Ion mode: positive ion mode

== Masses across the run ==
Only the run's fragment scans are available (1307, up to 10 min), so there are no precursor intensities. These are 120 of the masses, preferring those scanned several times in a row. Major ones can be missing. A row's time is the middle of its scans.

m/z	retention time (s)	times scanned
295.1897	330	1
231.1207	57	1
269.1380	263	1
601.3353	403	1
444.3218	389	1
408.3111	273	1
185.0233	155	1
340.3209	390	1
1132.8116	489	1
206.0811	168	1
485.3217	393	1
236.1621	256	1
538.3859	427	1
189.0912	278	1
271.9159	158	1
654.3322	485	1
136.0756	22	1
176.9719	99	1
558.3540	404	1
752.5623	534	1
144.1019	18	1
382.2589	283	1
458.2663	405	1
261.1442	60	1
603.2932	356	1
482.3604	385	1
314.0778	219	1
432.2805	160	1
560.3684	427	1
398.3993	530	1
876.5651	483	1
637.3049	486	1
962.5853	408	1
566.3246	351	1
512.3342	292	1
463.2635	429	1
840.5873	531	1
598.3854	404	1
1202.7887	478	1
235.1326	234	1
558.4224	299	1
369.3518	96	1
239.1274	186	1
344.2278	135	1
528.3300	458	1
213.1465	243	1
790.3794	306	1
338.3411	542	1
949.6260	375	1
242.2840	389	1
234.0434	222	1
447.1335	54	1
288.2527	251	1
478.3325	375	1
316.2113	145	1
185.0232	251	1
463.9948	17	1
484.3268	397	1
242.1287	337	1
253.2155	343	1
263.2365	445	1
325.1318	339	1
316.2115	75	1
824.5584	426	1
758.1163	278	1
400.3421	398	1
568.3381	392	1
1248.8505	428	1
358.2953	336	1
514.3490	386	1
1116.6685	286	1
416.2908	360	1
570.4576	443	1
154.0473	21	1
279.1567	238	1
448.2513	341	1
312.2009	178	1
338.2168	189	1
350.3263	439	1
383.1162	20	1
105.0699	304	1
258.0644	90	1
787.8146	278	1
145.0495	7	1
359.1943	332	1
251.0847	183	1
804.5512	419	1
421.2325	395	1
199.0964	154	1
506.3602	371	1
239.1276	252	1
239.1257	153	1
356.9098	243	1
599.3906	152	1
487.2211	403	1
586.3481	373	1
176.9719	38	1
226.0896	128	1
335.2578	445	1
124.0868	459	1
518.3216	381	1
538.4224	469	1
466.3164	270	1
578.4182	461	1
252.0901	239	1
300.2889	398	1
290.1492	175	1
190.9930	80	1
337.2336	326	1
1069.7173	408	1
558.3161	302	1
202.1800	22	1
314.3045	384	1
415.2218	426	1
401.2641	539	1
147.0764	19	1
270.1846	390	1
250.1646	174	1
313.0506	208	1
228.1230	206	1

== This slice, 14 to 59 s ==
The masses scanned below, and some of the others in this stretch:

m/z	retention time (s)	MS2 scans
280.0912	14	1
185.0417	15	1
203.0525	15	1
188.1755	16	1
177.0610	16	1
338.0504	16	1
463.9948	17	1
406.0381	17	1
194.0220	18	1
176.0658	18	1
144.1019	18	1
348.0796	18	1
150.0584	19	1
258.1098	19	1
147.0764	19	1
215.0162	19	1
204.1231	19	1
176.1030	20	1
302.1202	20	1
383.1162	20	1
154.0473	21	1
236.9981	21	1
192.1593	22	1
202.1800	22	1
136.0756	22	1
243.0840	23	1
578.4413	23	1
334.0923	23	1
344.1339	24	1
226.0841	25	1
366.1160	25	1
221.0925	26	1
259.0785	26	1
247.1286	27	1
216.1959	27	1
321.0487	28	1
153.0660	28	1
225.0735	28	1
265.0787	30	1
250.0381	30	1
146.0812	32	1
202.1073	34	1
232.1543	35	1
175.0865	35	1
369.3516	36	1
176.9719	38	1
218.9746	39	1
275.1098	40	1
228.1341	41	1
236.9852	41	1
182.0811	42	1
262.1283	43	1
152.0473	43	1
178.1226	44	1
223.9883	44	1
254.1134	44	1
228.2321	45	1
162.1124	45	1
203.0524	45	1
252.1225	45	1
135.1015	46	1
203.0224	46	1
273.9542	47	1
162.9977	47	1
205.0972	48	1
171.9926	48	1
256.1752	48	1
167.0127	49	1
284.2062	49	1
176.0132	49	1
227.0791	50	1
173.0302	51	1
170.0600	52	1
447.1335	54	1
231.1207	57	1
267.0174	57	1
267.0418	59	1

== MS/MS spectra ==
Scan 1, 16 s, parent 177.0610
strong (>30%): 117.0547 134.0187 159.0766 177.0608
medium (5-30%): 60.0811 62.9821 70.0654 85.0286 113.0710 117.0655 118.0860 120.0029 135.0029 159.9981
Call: No confident formula. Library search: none.

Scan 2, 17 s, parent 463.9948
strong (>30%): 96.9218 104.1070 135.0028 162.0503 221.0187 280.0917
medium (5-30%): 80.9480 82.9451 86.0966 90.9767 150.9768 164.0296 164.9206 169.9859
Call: Fragments with one fitting formula: 104.1070 C5H14NO+, 86.0966 C5H12N+. Often a marker: 104.1070 (choline); isomers are possible. No confident formula. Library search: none.

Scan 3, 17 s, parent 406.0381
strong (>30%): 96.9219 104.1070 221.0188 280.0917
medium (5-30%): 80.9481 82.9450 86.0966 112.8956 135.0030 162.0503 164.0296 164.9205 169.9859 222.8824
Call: Fragments with one fitting formula: 104.1070 C5H14NO+, 86.0966 C5H12N+. Often a marker: 104.1070 (choline); isomers are possible. Tentative formulas, best first: C13H16N3O8S2+ 0.09. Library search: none.

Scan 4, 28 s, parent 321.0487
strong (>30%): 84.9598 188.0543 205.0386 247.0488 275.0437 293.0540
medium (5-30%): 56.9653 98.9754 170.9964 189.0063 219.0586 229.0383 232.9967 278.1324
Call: Neutral losses: CO to 293.0540, CH2O2 to 275.0437, C2H2O3 to 247.0488, C5H8O4 to 189.0063. No confident formula. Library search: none.

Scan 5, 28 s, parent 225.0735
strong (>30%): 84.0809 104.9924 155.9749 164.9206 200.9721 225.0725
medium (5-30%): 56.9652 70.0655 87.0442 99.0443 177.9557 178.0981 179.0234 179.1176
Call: Fragments with one fitting formula: 99.0443 C5H7O2+, 87.0442 C4H7O2+, 70.0655 C4H8N+. Often a marker: 70.0655 (proline immonium); isomers are possible. No confident formula. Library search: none.

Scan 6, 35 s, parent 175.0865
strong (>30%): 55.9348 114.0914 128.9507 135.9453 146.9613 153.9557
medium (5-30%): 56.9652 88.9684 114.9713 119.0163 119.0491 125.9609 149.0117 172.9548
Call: No confident formula. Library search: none.

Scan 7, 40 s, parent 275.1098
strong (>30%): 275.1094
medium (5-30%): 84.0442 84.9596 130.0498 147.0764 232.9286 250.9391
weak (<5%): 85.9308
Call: Fragments with one fitting formula: 147.0764 C5H11N2O3+, 130.0498 C5H8NO3+, 84.0442 C4H6NO+. Often a marker: 84.0442 (glutamate or glutamine fragment); isomers are possible. No confident formula. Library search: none.

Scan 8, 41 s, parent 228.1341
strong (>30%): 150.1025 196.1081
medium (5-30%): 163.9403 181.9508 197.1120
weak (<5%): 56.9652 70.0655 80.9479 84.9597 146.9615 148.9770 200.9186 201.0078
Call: Neutral losses: CH4O to 196.1081. Fragments with one fitting formula: 150.1025 C8H12N3+. Tentative formulas, best first: C10H18N3O3+ 0.21. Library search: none.

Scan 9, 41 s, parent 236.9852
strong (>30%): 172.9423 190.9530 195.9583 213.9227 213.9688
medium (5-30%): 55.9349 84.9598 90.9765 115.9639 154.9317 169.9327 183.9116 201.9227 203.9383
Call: Reads as inorganic or metal-containing ion.

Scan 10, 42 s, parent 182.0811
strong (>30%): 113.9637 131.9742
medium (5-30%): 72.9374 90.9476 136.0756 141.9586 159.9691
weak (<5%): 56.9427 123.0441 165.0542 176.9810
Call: Composition C9H12NO3+; not identified further. Some main peaks are unassigned, so the spectrum may be mixed.

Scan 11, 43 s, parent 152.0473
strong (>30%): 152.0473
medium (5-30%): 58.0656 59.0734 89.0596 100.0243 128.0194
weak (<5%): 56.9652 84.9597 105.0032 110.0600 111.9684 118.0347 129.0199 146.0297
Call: Fragments with one fitting formula: 89.0596 C4H9O2+, 58.0656 C3H8N+. Often a marker: 89.0596 (polyethylene glycol unit); isomers are possible. No confident formula. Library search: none.

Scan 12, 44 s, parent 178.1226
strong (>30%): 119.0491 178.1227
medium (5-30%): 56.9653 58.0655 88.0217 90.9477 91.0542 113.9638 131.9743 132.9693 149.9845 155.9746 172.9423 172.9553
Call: Composition C11H16NO+; not identified further.

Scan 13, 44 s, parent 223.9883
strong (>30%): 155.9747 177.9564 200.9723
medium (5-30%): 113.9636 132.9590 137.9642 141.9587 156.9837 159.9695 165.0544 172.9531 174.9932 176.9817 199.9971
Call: Reads as inorganic or metal-containing ion.

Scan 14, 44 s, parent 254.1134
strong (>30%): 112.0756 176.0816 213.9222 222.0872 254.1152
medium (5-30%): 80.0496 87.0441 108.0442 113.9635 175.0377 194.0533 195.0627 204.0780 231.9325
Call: Neutral losses: CH4O to 222.0872. Fragments with one fitting formula: 112.0756 C6H10NO+, 108.0442 C6H6NO+, 87.0441 C4H7O2+, 80.0496 C5H6N+. Tentative formulas, best first: C11H16N3O4+ 0.28. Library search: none.

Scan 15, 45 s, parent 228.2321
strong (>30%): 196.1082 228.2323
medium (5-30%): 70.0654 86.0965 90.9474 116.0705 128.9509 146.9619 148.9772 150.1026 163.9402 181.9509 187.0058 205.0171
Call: Tentative composition C14H30NO+. This spectrum alone may not be enough to confirm it. Some main peaks are unassigned, so the spectrum may be mixed.

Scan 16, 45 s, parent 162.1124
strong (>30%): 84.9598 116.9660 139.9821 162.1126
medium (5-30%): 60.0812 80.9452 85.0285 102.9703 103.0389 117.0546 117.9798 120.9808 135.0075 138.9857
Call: Composition C7H16NO3+; not identified further. Some main peaks are unassigned, so the spectrum may be mixed.

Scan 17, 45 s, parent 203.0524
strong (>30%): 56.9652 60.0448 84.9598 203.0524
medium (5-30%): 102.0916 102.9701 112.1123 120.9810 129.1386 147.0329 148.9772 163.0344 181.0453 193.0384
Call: Tentative composition C6H12NaO6+. Some main peaks are unassigned, so the spectrum may be mixed.

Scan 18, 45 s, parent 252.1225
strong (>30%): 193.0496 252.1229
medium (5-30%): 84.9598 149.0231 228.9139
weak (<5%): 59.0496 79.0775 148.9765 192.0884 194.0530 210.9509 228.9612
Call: C13H18NO4+; most likely C13H18NO4 as [M]+. No structure assigned. Class: Benzene and substituted derivatives.
Fragment ions:
252.1229: C13H18NO4+ (precursor)
193.0496: C10H9O4+ (loss of C3H9N)
149.0231: C8H5O3+ (loss of C5H13NO)
Candidates for C13H18NO4 [M]+, with the chance of each:
0.46 2-(2-carboxybenzoyl)oxyethyl-trimethylazanium, C[N+](C)(C)CCOC(=O)c1ccccc1C(=O)O
0.06 C[N+](C)(C)CCOC(=O)c1ccc(C(=O)O)cc1 (in silico)
0.48 something else

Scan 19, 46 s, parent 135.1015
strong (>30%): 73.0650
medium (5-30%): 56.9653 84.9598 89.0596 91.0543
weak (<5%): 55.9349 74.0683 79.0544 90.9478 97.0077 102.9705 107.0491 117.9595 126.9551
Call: Likely 2-(2-Ethoxyethoxy)ethanol, CCOCCOCCO (C6H14O3, [M+H]+). Class: Organooxygen compounds. This scan alone may not settle the call.
Fragment ions:
89.0596: C4H9O2+ (loss of C2H6O)
73.0650: C4H9O+ from *CCOCC
Candidates for C6H14O3 [M+H]+, with the chance of each:
0.76 2-(2-Ethoxyethoxy)ethanol, CCOCCOCCO
0.24 something else

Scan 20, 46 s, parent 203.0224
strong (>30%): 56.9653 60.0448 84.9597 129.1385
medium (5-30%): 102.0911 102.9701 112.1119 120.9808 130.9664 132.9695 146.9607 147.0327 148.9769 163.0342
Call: Probably not a sample metabolite as such: calcium adduct ion, CaC7H10NO2Na+.

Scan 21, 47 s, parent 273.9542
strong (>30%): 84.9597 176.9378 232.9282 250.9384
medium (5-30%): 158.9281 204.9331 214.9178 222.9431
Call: Reads as inorganic or metal-containing ion.

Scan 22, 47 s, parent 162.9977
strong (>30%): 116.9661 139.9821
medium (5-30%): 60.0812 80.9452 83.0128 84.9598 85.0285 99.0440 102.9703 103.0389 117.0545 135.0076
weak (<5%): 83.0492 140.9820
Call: No confident formula. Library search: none.

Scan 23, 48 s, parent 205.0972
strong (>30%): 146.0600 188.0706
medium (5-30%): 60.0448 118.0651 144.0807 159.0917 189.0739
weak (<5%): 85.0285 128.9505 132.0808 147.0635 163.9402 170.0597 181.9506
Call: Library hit: Tryptophan; C11H12N2O2; [M+H]+; NC(Cc1c[nH]c2ccccc12)C(=O)O. The isomer O=C(O)CNCc1c[nH]c2ccccc12 fits about as well. Belongs to Indoles and derivatives.
Fragment ions:
188.0706: C11H10NO2+ (loss of NH3)
170.0597: C11H8NO+ (loss of H2O + NH3)
159.0917: C10H11N2+ (loss of CH2O2)
146.0600: C9H8NO+ (loss of C2H5NO)
144.0807: C10H10N+ (loss of CH3NO2)
132.0808: C9H10N+ (loss of C2H3NO2)
118.0651: C8H8N+ (loss of C3H5NO2)

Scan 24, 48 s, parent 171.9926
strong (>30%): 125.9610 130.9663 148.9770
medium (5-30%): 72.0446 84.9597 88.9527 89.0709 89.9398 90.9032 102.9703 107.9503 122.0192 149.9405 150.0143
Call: Reads as inorganic or metal-containing ion.

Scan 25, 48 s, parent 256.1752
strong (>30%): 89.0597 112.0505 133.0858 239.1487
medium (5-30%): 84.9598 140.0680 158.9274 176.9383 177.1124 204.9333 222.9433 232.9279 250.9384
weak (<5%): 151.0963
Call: Likely pentaethylene glycol, OCCOCCOCCOCCOCCO (C10H22O6, [M+NH4]+). Class: Organooxygen compounds.
Fragment ions:
239.1487: C10H23O6+ (loss of NH3)
177.1124: C8H17O4+ from *CCOCCOCCOCCO
151.0963: C6H15O4+ from *OCCOCCOCCO
133.0858: C6H13O3+ from *CCOCCOCCO
89.0597: C4H9O2+ from *CCOCCO
Candidates for C10H22O6 [M+NH4]+, with the chance of each:
0.82 pentaethylene glycol, OCCOCCOCCOCCOCCO
0.18 something else

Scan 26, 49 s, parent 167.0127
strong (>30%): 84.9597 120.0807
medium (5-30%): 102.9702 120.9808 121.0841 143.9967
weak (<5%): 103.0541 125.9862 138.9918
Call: Probably not a sample metabolite as such: calcium adduct ion, CaC5H7N2O2+.

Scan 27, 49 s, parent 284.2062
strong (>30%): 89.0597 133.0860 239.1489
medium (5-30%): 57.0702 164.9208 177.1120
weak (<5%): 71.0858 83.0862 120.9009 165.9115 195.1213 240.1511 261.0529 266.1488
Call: [M+NH4]+ of C12H26O6; best candidate, uncertain: 3,6,9,12,15-Pentaoxaheptadecan-1-ol, CCOCCOCCOCCOCCOCCO. Class: Organooxygen compounds.
Fragment ions:
239.1489: C10H23O6+ (loss of C2H7N)
133.0860: C6H13O3+
89.0597: C4H9O2+
57.0702: C4H9+
Candidates for C12H26O6 [M+NH4]+, with the chance of each:
0.54 3,6,9,12,15-Pentaoxaheptadecan-1-ol, CCOCCOCCOCCOCCOCCO
0.46 something else

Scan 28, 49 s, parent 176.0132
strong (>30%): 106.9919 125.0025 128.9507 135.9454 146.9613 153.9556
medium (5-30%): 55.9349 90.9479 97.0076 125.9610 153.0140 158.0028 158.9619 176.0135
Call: Neutral losses: H2O to 158.0028. No confident formula. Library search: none.

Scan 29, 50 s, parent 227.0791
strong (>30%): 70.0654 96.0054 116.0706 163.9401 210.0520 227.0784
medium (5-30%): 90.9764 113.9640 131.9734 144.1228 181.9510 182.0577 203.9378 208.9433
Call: Appears at about the same time as scan 23, and the two masses fit one molecule, C11H12N2O2, as [M+H]+ there and [M+Na]+ here. That would make the ion C11H12N2NaO2+.
Fragment ions:
227.0784: C11H12N2NaO2+ (precursor)
210.0520: C11H9NNaO2+ (loss of NH3)
182.0577: C10H9NNaO+ (loss of CH3NO)
116.0706: C5H10NO2+ (loss of C6H2NNa)
96.0054: C2H3NNaO2+ (loss of C9H9N)
70.0654: C4H8N+ (loss of C7H4NNaO2)

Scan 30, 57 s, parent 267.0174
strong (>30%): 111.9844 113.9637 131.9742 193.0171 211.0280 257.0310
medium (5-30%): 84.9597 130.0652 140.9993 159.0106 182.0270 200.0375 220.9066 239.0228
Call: Reads as metal adduct ion. This scan alone may not settle the call.

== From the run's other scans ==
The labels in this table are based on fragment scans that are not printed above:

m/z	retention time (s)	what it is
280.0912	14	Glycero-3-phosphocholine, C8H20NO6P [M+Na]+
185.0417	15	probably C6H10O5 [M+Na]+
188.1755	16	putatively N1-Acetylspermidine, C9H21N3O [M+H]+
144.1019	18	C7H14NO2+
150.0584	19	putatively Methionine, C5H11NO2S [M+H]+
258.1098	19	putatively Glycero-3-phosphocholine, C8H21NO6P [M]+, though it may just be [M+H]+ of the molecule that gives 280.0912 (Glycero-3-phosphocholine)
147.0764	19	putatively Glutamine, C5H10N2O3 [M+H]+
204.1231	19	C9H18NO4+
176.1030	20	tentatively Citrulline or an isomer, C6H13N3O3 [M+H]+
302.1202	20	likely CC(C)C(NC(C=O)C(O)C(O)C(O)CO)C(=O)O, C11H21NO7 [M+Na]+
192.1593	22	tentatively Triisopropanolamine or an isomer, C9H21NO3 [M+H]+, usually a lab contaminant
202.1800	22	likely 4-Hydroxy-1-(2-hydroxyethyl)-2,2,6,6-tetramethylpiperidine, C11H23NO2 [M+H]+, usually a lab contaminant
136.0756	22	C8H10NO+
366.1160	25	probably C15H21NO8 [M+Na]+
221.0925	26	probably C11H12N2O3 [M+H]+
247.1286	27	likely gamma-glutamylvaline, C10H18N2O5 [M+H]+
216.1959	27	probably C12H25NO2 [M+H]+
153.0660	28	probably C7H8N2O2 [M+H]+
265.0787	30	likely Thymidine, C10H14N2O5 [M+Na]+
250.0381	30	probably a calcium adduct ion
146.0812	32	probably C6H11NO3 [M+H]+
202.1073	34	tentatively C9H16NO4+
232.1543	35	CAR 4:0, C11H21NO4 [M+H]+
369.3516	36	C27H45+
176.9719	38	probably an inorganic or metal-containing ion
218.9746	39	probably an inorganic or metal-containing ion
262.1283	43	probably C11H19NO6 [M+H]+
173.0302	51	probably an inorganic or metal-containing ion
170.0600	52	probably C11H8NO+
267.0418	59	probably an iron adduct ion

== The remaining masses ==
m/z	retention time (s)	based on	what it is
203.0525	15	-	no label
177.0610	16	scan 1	no label
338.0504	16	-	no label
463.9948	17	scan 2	no label
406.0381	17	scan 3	no label
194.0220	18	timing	probably [M+2Na-H]+ of the molecule that gives 150.0584 (putatively Methionine)
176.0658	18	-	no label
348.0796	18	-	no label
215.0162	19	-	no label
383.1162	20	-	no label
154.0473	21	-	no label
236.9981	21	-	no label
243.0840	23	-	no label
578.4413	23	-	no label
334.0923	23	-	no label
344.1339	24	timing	probably [M+H]+ of the molecule that gives 366.1160 (C15H21NO8)
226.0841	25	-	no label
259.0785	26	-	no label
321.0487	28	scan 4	no label
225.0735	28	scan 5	no label
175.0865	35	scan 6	no label
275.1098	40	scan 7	no label
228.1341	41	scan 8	no label
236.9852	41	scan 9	probably an inorganic or metal-containing ion
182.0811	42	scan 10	probably C9H12NO3+ (the spectrum may be mixed)
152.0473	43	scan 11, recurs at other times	no label (perhaps background, or a peak's tail)
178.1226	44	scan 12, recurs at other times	probably C11H16NO+ (perhaps background, or a peak's tail)
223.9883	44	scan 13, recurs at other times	probably an inorganic or metal-containing ion (perhaps background, or a peak's tail)
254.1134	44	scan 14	no label
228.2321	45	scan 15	tentatively C14H30NO+ (the spectrum may be mixed)
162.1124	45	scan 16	probably C7H16NO3+ (the spectrum may be mixed)
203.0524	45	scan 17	tentatively C6H12NaO6+ (the spectrum may be mixed)
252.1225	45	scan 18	probably C13H18NO4 [M]+
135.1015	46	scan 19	likely 2-(2-Ethoxyethoxy)ethanol, C6H14O3 [M+H]+, usually a lab contaminant
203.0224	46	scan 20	probably a calcium adduct ion
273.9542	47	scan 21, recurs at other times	probably an inorganic or metal-containing ion (perhaps background, or a peak's tail)
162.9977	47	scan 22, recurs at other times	no label (perhaps background, or a peak's tail)
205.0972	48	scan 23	putatively Tryptophan or an isomer, C11H12N2O2 [M+H]+
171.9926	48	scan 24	probably an inorganic or metal-containing ion
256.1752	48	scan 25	likely pentaethylene glycol, C10H22O6 [M+NH4]+, usually a lab contaminant
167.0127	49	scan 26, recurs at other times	probably a calcium adduct ion (perhaps background, or a peak's tail)
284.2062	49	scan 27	tentatively 3,6,9,12,15-Pentaoxaheptadecan-1-ol, C12H26O6 [M+NH4]+, usually a lab contaminant
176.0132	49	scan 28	no label
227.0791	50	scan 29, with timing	probably [M+Na]+ of the molecule that gives 205.0972 (putatively Tryptophan or an isomer)
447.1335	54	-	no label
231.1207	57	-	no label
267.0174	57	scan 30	probably a metal adduct ion

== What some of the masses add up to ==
- At 19 s, 2 masses probably come from one molecule, putatively Methionine (C5H11NO2S): 150.0584 [M+H]+ and 194.0220 [M+2Na-H]+.
- At 25 s, 2 masses probably come from one molecule, C15H21NO8: 366.1160 [M+Na]+ and 344.1339 [M+H]+.
- At 48 s, 2 masses probably come from one molecule, putatively Tryptophan or an isomer (C11H12N2O2): 205.0972 [M+H]+ and 227.0791 [M+Na]+.